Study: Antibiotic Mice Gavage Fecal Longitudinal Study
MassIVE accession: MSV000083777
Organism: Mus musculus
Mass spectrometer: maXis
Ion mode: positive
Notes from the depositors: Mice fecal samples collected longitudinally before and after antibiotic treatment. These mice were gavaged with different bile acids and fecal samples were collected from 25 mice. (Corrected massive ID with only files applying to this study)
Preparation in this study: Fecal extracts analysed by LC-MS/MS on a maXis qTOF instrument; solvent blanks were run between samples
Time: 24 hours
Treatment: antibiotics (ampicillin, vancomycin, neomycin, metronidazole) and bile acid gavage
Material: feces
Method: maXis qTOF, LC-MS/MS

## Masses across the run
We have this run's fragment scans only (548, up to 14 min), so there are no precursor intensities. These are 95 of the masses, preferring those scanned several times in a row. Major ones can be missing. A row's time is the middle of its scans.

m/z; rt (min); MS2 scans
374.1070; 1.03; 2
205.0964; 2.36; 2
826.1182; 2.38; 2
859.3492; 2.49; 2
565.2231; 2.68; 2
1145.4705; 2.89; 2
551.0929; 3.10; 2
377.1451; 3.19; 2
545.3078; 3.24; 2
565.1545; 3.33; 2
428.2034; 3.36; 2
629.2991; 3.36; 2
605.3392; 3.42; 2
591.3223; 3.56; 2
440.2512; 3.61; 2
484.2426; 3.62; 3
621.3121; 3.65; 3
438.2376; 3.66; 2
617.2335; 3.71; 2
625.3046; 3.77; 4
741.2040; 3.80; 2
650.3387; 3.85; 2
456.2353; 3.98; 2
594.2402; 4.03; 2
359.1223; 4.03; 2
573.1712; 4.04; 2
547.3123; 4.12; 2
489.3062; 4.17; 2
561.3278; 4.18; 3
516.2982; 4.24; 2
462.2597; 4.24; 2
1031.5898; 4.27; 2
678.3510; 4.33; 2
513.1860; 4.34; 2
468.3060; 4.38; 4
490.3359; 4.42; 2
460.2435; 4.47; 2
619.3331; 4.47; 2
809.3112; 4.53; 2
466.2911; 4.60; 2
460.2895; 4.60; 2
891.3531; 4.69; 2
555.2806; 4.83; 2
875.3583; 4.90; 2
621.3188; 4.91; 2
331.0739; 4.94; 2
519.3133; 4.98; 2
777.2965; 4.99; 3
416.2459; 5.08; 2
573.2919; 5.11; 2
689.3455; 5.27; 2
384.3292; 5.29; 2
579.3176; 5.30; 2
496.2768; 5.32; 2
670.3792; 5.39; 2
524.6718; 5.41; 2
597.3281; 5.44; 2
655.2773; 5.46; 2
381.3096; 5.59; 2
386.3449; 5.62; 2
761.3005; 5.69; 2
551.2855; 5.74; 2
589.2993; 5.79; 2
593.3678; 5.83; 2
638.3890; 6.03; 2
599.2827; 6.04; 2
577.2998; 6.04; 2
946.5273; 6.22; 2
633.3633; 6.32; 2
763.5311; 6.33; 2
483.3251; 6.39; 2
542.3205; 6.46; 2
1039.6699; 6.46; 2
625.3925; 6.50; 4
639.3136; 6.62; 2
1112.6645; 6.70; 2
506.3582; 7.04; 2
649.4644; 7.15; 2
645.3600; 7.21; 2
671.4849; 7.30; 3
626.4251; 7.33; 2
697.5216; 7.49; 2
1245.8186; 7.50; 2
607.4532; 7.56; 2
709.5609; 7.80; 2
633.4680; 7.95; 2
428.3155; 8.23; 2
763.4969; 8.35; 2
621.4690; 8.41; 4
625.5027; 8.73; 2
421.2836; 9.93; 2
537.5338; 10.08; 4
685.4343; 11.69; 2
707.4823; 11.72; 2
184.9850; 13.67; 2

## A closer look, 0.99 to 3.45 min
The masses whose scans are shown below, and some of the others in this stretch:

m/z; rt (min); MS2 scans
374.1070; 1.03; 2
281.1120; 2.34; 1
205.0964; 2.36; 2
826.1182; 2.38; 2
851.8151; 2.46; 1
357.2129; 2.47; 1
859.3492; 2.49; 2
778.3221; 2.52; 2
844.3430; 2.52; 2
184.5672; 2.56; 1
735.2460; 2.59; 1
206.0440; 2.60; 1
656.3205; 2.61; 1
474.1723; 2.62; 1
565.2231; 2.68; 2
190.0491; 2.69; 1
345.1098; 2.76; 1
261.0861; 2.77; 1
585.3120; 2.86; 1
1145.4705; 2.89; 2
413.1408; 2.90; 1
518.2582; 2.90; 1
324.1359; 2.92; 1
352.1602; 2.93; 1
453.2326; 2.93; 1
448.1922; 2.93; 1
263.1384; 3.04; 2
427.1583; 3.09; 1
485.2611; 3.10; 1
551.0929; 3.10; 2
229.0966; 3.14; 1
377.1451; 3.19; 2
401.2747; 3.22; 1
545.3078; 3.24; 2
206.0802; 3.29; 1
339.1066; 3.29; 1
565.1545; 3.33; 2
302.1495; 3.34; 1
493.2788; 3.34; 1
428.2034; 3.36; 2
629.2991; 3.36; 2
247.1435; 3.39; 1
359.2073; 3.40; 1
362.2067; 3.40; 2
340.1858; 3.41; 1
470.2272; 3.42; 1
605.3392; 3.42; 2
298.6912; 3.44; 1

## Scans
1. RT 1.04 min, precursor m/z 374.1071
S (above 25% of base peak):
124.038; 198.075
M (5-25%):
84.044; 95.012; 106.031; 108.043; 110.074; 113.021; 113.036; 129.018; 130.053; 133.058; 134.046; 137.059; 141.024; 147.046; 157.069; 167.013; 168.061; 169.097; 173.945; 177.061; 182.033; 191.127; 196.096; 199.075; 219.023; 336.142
Tentative composition C15H20NO10+. (p = 0.88).
Peaks:
- m/z 84.044 C4H6NO+
- m/z 95.012 C5H3O2+
- m/z 108.043 C6H6NO+
- m/z 124.038 C6H6NO2+
- m/z 129.018 C5H5O4+
- m/z 137.059 C8H9O2+
- m/z 196.096 C10H14NO3+
- m/z 198.075 C9H12NO4+
- m/z 199.075 C13H11O2+

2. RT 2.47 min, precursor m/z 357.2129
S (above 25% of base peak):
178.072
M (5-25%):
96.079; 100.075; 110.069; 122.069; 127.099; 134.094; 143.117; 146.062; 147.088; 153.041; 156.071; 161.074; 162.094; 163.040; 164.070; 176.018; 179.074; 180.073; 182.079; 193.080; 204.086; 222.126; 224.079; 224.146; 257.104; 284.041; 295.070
Tentative composition C16H29N4O5+. The call may need more than this one scan. (p = 0.78).
Peaks:
- m/z 100.075 C5H10NO+
- m/z 143.117 C7H15N2O+
- m/z 147.088 C4H11N4O2+
- m/z 153.041 C7H7NO3+•
- m/z 164.070 C9H10NO2+
- m/z 178.072 C9H10N2O2+•
- m/z 204.086 C8H14NO5+
- m/z 224.079 C10H12N2O4+•
Possible structures for C16H28N4O5 [M+H]+ (probability):
- CCC(C)C(NC(=O)C1CCCN1C(=O)CNC(=O)C(C)N)C(=O)O: 0.17
- other: 0.83

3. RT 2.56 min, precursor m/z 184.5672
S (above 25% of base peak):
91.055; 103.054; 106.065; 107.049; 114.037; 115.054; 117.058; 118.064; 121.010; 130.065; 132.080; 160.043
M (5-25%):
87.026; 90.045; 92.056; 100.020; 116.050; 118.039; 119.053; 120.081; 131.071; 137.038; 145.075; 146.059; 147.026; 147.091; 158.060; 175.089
Unassigned.

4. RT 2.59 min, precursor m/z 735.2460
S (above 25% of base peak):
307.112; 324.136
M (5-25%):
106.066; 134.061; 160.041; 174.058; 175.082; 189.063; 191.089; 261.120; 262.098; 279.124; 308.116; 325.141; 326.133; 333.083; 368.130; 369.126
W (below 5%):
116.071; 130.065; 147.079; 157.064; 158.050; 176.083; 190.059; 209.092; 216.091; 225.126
Tentative composition C32H43N6O10S2+. (p = 0.89). Class: Carboxylic acids and derivatives.
Peaks:
- m/z 174.058 C7H12NO2S+
- m/z 175.082 C5H11N4O3+
- m/z 209.092 C10H13N2O3+

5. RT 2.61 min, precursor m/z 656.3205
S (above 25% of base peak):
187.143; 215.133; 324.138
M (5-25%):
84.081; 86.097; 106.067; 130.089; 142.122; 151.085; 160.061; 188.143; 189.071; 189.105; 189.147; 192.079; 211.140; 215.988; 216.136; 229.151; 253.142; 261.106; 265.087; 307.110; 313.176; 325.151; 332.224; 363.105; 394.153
By mass alone: 86.097 C5H12N+, 84.081 C5H10N+.

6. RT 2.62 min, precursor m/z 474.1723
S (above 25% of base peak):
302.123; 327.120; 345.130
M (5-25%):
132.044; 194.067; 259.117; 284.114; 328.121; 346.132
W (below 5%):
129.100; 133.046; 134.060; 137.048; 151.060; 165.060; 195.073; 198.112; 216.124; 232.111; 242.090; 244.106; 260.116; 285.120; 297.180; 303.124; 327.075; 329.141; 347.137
[M+H]+ of C20H23N7O7, probably Folinic acid, Nc1nc(=O)c2c([nH]1)NCC(CNc1ccc(C(=O)NC(CCC(=O)O)C(=O)O)cc1)N2C=O. (p = 0.74). Class: Carboxylic acids and derivatives.
Peaks:
- m/z 132.044 C8H6NO+
- m/z 194.067 C7H8N5O2+ from *C1CNc2[nH]c(N)nc(=O)c2N1C=O
- m/z 284.114 C14H14N5O2+
- m/z 327.120 C15H15N6O3+ from *C(=O)c1ccc(NCC2CNc3[nH]c(N)nc(=O)c3N2C=O)cc1
- m/z 345.130 C15H17N6O4+
Possible structures for C20H23N7O7 [M+H]+ (probability):
- Folinic acid, Nc1nc(=O)c2c([nH]1)NCC(CNc1ccc(C(=O)NC(CCC(=O)O)C(=O)O)cc1)N2C=O: 0.74
- CN1C(=O)c2nc(N)nc(=O)n2CC1CNc1ccc(C(=O)NC(CCC(=O)O)C(=O)O)cc1: 0.05
- 10-Formyltetrahydrofolate, Nc1nc2c(c(=O)[nH]1)NC(CN(C=O)c1ccc(C(=O)NC(CCC(=O)O)C(=O)O)cc1)CN2: 0.03
- other: 0.18

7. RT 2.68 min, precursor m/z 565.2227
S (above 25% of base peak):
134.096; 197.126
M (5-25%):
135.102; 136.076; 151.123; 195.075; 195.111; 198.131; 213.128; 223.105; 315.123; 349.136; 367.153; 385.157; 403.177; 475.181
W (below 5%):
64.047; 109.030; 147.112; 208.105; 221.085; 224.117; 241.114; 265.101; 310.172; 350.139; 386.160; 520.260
By mass alone: 151.123 C9H15N2+, 134.096 C9H12N+.

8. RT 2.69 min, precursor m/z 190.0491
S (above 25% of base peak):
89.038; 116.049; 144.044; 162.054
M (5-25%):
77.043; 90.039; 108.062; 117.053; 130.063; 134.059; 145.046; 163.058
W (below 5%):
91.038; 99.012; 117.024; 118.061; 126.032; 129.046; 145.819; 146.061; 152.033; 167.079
[M+H]+ of C10H7NO3, probably Kynurenic acid, O=C(O)c1cc(=O)c2ccccc2[nH]1. (p = 0.73). Class: Quinolines and derivatives.
Peaks:
- m/z 89.038 C7H5+
- m/z 116.049 C8H6N+ (C2H2O3 lost)
- m/z 134.059 C8H8NO+ (C2O2 lost)
- m/z 144.044 C9H6NO+ (CH2O2 lost)
- m/z 152.033 C7H6NO3+ (C3H2 lost)
- m/z 162.054 C9H8NO2+ (CO lost)
Possible structures for C10H7NO3 [M+H]+ (probability):
- Kynurenic acid, O=C(O)c1cc(=O)c2ccccc2[nH]1: 0.73
- 8-hydroxy-2-quinolinecarboxylic acid, O=C(O)c1ccc2cccc(O)c2n1: 0.05
- other: 0.22

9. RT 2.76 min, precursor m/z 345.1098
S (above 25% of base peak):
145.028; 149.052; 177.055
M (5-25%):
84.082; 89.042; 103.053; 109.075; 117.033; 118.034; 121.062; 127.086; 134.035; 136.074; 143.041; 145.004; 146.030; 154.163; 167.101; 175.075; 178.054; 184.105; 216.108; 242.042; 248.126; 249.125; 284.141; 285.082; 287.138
By mass alone: 109.075 C6H9N2+, 103.053 C8H7+.

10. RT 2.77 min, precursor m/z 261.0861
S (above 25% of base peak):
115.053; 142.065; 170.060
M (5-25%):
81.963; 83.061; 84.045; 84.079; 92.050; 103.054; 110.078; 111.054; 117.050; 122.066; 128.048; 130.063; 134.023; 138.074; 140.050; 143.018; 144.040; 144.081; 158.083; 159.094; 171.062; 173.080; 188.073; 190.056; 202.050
C13H13N2O4+; most likely C13H12N2O4 as [M+H]+. No structure assigned. (p = 0.80).
Peaks:
- m/z 83.061 C4H7N2+
- m/z 92.050 C6H6N+
- m/z 103.054 C8H7+
- m/z 111.054 C5H7N2O+
- m/z 115.053 C9H7+
- m/z 134.023 C7H4NO2+
- m/z 140.050 C10H6N+
- m/z 142.065 C10H8N+
- m/z 170.060 C11H8NO+ (C2H5NO3 lost)
Possible structures for C13H12N2O4 [M+H]+ (probability):
- O=C(O)C1Cc2c([nH]c3ccccc23)C(C(=O)O)N1: 0.20
- other: 0.80

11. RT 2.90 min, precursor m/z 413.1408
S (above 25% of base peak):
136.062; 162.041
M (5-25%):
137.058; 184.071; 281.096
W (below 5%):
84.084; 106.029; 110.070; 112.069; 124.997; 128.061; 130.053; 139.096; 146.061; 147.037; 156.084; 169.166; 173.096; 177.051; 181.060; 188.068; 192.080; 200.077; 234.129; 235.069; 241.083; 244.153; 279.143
[M+H]+ of C15H20N6O8, probably N6-Threonylcarbamoyladenosine, CC(O)C(NC(=O)Nc1ncnc2c1ncn2C1OC(CO)C(O)C1O)C(=O)O. (p = 0.78).
Peaks:
- m/z 110.070 C5H8N3+
- m/z 124.997 C4HN2O3+
- m/z 136.062 C5H6N5+ protonated adenine
- m/z 162.041 C6H4N5O+
- m/z 184.071 C7H10N3O3+
- m/z 281.096 C9H17N2O8+
Possible structures for C15H20N6O8 [M+H]+ (probability):
- N6-Threonylcarbamoyladenosine, CC(O)C(NC(=O)Nc1ncnc2c1ncn2C1OC(CO)C(O)C1O)C(=O)O: 0.78
- CC(O)C(NC(=O)Nc1ncnc2nc[nH]c12)C(=O)OC1OC(CO)C(O)C1O: 0.04
- other: 0.18

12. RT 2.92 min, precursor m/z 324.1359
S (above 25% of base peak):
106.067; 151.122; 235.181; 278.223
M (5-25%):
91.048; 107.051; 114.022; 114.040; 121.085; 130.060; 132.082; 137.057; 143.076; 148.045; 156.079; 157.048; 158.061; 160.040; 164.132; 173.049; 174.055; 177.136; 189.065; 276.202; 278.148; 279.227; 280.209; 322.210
By mass alone: 151.122 C9H15N2+, 121.085 C5H13O3+.

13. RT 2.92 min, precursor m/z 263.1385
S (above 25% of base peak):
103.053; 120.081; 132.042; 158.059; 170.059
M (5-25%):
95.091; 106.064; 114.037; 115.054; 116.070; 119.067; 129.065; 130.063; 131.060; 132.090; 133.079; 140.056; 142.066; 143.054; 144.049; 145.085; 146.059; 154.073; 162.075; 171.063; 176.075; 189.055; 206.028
C14H19N2O3+; most likely C14H18N2O3 as [M+H]+. No structure assigned. (p = 0.79). Class: Carboxylic acids and derivatives.
Peaks:
- m/z 103.053 C8H7+
- m/z 106.064 C7H8N+
- m/z 115.054 C9H7+
- m/z 116.070 C5H10NO2+
- m/z 120.081 C8H10N+
- m/z 129.065 C5H9N2O2+
- m/z 131.060 C8H7N2+
- m/z 142.066 C10H8N+
- m/z 145.085 C7H13O3+
- m/z 146.059 C9H8NO+
- m/z 158.059 C10H8NO+
- m/z 170.059 C11H8NO+
- m/z 189.055 C11H9O3+ (C3H10N2 lost)

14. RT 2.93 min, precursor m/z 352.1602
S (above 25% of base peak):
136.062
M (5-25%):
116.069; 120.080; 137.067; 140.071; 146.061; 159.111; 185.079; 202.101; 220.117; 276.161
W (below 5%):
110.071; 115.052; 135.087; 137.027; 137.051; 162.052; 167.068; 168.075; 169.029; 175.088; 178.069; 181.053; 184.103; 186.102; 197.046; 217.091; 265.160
Tentative composition C15H22N5O5+. (p = 0.66). Class: Purine nucleosides.
Peaks:
- m/z 110.071 C5H8N3+
- m/z 120.080 C8H10N+
- m/z 136.062 C5H6N5+
- m/z 159.111 C7H15N2O2+
- m/z 186.102 C11H12N3+

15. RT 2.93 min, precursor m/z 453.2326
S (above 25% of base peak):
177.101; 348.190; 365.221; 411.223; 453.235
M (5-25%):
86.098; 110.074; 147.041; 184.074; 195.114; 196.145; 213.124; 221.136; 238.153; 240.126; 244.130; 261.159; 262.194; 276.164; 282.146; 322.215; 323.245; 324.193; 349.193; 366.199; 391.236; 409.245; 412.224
Tentative composition C21H33N4O7+. This scan alone may not settle the call. (p = 0.72).
Peaks:
- m/z 177.101 C10H13N2O+
- m/z 213.124 C13H15N3+•
- m/z 238.153 C12H20N3O2+
- m/z 261.159 C15H21N2O2+
- m/z 282.146 C15H22O5+•
- m/z 322.215 C20H26N4+•
- m/z 348.190 C18H26N3O4+
- m/z 409.245 C20H33N4O5+ (CO2 lost)
- m/z 411.223 C19H31N4O6+ (C2H2O lost)
- m/z 453.235 C21H33N4O7+ (precursor)

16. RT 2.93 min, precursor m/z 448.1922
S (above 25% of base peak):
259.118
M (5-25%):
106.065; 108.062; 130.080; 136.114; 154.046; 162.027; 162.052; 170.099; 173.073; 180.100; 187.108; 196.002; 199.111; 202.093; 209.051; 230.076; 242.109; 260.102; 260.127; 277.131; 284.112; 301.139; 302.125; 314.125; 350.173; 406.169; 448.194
[M+H]+ of C19H25N7O6; best candidate, uncertain: NC1=NC2NCC(CNc3ccc(C(=O)NC(CCC(=O)O)C(=O)O)cc3)NC2C(=O)N1. (p = 0.52). Class: Carboxylic acids and derivatives. This scan alone may not settle the call.
Peaks:
- m/z 106.065 C7H8N+
- m/z 180.100 C10H14NO2+
- m/z 187.108 C8H15N2O3+
- m/z 199.111 C14H15O+
- m/z 202.093 C6H12N5O3+
- m/z 209.051 C4H9N4O6+
- m/z 230.076 C8H12N3O5+
- m/z 242.109 C5H16N5O6+
- m/z 259.118 C13H15N4O2+
- m/z 260.102 C13H14N3O3+
- m/z 260.127 C15H18NO3+
- m/z 302.125 C14H16N5O3+
- m/z 406.169 C18H24N5O6+ (CH2N2 lost)
- m/z 448.194 C19H26N7O6+ (precursor)
Possible structures for C19H25N7O6 [M+H]+ (probability):
- NC1=NC2NCC(CNc3ccc(C(=O)NC(CCC(=O)O)C(=O)O)cc3)NC2C(=O)N1: 0.52
- other: 0.48

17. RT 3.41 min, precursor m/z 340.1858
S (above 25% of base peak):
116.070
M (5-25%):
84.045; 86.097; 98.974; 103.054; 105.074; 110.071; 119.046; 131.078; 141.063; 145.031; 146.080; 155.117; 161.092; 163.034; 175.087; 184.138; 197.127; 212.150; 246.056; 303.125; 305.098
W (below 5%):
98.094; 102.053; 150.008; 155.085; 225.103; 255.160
Tentative composition C16H26N3O5+. (p = 0.90).
Peaks:
- m/z 84.045 C4H6NO+
- m/z 103.054 C8H7+
- m/z 110.071 C5H8N3+
- m/z 116.070 C5H10NO2+
- m/z 146.080 C6H12NO3+
- m/z 155.085 C12H11+
- m/z 155.117 C8H15N2O+
- m/z 161.092 C6H13N2O3+
- m/z 163.034 C4H7N2O5+
- m/z 197.127 C10H17N2O2+
Possible structures for C16H25N3O5 [M+H]+ (probability):
- CC(C)CC(NC(=O)C1CCC(=O)N1)C(=O)N1CCCC1C(=O)O: 0.21
- CCC(C)C(NC(=O)C1CCC(=O)N1)C(=O)N1CCCC1C(=O)O: 0.20
- CC=C(NC=O)C(=O)NC(CC(C)C)C(=O)N1CCCC1C(=O)O (in silico): 0.03
- other: 0.56

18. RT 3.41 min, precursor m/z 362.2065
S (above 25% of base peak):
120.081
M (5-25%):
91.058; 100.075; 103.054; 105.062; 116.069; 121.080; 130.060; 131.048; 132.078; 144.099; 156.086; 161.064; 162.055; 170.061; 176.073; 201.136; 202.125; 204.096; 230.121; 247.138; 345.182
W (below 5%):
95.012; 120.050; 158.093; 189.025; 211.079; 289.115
C19H28N3O4+; most likely C19H27N3O4 as [M+H]+. No structure assigned. This scan alone may not settle the call. (p = 0.71).
Peaks:
- m/z 95.012 C5H3O2+
- m/z 100.075 C5H10NO+
- m/z 103.054 C8H7+
- m/z 120.081 C8H10N+
- m/z 130.060 C4H8N3O2+
- m/z 131.048 C9H7O+
- m/z 162.055 C9H8NO2+
- m/z 204.096 C7H14N3O4+
Possible structures for C19H27N3O4 [M+H]+ (probability):
- Phe-Val-Pro, CC(C)C(NC(=O)C(N)Cc1ccccc1)C(=O)N1CCCC1C(=O)O: 0.23
- Val-Phe-Pro, CC(C)C(N)C(=O)NC(Cc1ccccc1)C(=O)N1CCCC1C(=O)O: 0.07
- other: 0.70

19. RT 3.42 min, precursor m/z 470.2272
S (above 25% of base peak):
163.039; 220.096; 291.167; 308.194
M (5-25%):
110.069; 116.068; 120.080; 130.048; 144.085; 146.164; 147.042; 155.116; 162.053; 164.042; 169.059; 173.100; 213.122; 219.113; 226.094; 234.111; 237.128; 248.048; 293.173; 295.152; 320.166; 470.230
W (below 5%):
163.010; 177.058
Tentatively Di-caffeoyl-spermidine, O=C(C=Cc1ccc(O)c(O)c1)NCCCCNCCCNC(=O)C=Cc1ccc(O)c(O)c1 or a related isomer (C25H31N3O6, [M+H]+). (p = 0.66).
Peaks:
- m/z 120.080 C8H10N+
- m/z 146.164 C7H20N3+
- m/z 163.039 C9H7O3+
- m/z 213.122 C10H17N2O3+
- m/z 219.113 C12H15N2O2+
- m/z 220.096 C12H14NO3+
- m/z 234.111 C13H16NO3+
- m/z 237.128 C17H17O+
- m/z 470.230 C25H32N3O6+ (precursor)
Possible structures for C25H31N3O6 [M+H]+ (probability):
- Di-caffeoyl-spermidine, O=C(C=Cc1ccc(O)c(O)c1)NCCCCNCCCNC(=O)C=Cc1ccc(O)c(O)c1: 0.24
- other: 0.76

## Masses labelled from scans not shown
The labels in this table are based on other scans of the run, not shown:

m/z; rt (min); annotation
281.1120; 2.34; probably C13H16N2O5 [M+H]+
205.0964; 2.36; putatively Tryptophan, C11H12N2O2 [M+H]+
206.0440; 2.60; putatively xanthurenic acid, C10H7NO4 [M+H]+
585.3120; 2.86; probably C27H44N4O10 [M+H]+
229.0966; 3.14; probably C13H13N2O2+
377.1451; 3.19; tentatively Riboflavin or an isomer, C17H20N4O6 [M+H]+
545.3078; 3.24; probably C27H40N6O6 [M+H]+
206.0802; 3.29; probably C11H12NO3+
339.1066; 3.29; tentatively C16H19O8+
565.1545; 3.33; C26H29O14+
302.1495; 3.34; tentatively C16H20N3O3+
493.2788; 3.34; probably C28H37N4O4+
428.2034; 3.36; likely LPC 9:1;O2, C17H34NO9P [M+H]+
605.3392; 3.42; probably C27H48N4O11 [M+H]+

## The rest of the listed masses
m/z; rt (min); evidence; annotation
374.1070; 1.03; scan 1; tentatively C15H20NO10+
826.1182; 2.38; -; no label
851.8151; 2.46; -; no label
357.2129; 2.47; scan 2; tentatively C16H29N4O5+
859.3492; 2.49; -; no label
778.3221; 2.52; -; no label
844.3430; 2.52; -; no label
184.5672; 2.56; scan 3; no label
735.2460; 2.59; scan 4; tentatively C32H43N6O10S2+
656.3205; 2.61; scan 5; no label
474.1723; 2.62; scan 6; likely Folinic acid, C20H23N7O7 [M+H]+
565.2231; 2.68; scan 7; no label
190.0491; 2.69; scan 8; likely Kynurenic acid, C10H7NO3 [M+H]+
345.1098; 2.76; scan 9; no label
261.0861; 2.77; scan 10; probably C13H12N2O4 [M+H]+
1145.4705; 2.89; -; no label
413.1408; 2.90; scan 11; likely N6-Threonylcarbamoyladenosine, C15H20N6O8 [M+H]+
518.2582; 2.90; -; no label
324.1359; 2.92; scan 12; no label
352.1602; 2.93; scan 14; tentatively C15H22N5O5+
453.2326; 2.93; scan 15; tentatively C21H33N4O7+
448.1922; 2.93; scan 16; tentatively NC1=NC2NCC(CNc3ccc(C(=O)NC(CCC(=O)O)C(=O)O)cc3)NC2C(=O)N1, C19H25N7O6 [M+H]+
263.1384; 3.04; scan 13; probably C14H18N2O3 [M+H]+
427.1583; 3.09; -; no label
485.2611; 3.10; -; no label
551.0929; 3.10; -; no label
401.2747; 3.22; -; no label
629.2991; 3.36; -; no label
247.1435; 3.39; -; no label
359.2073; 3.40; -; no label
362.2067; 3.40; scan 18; probably C19H27N3O4 [M+H]+
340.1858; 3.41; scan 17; tentatively C16H26N3O5+
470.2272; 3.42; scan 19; tentatively Di-caffeoyl-spermidine or an isomer, C25H31N3O6 [M+H]+
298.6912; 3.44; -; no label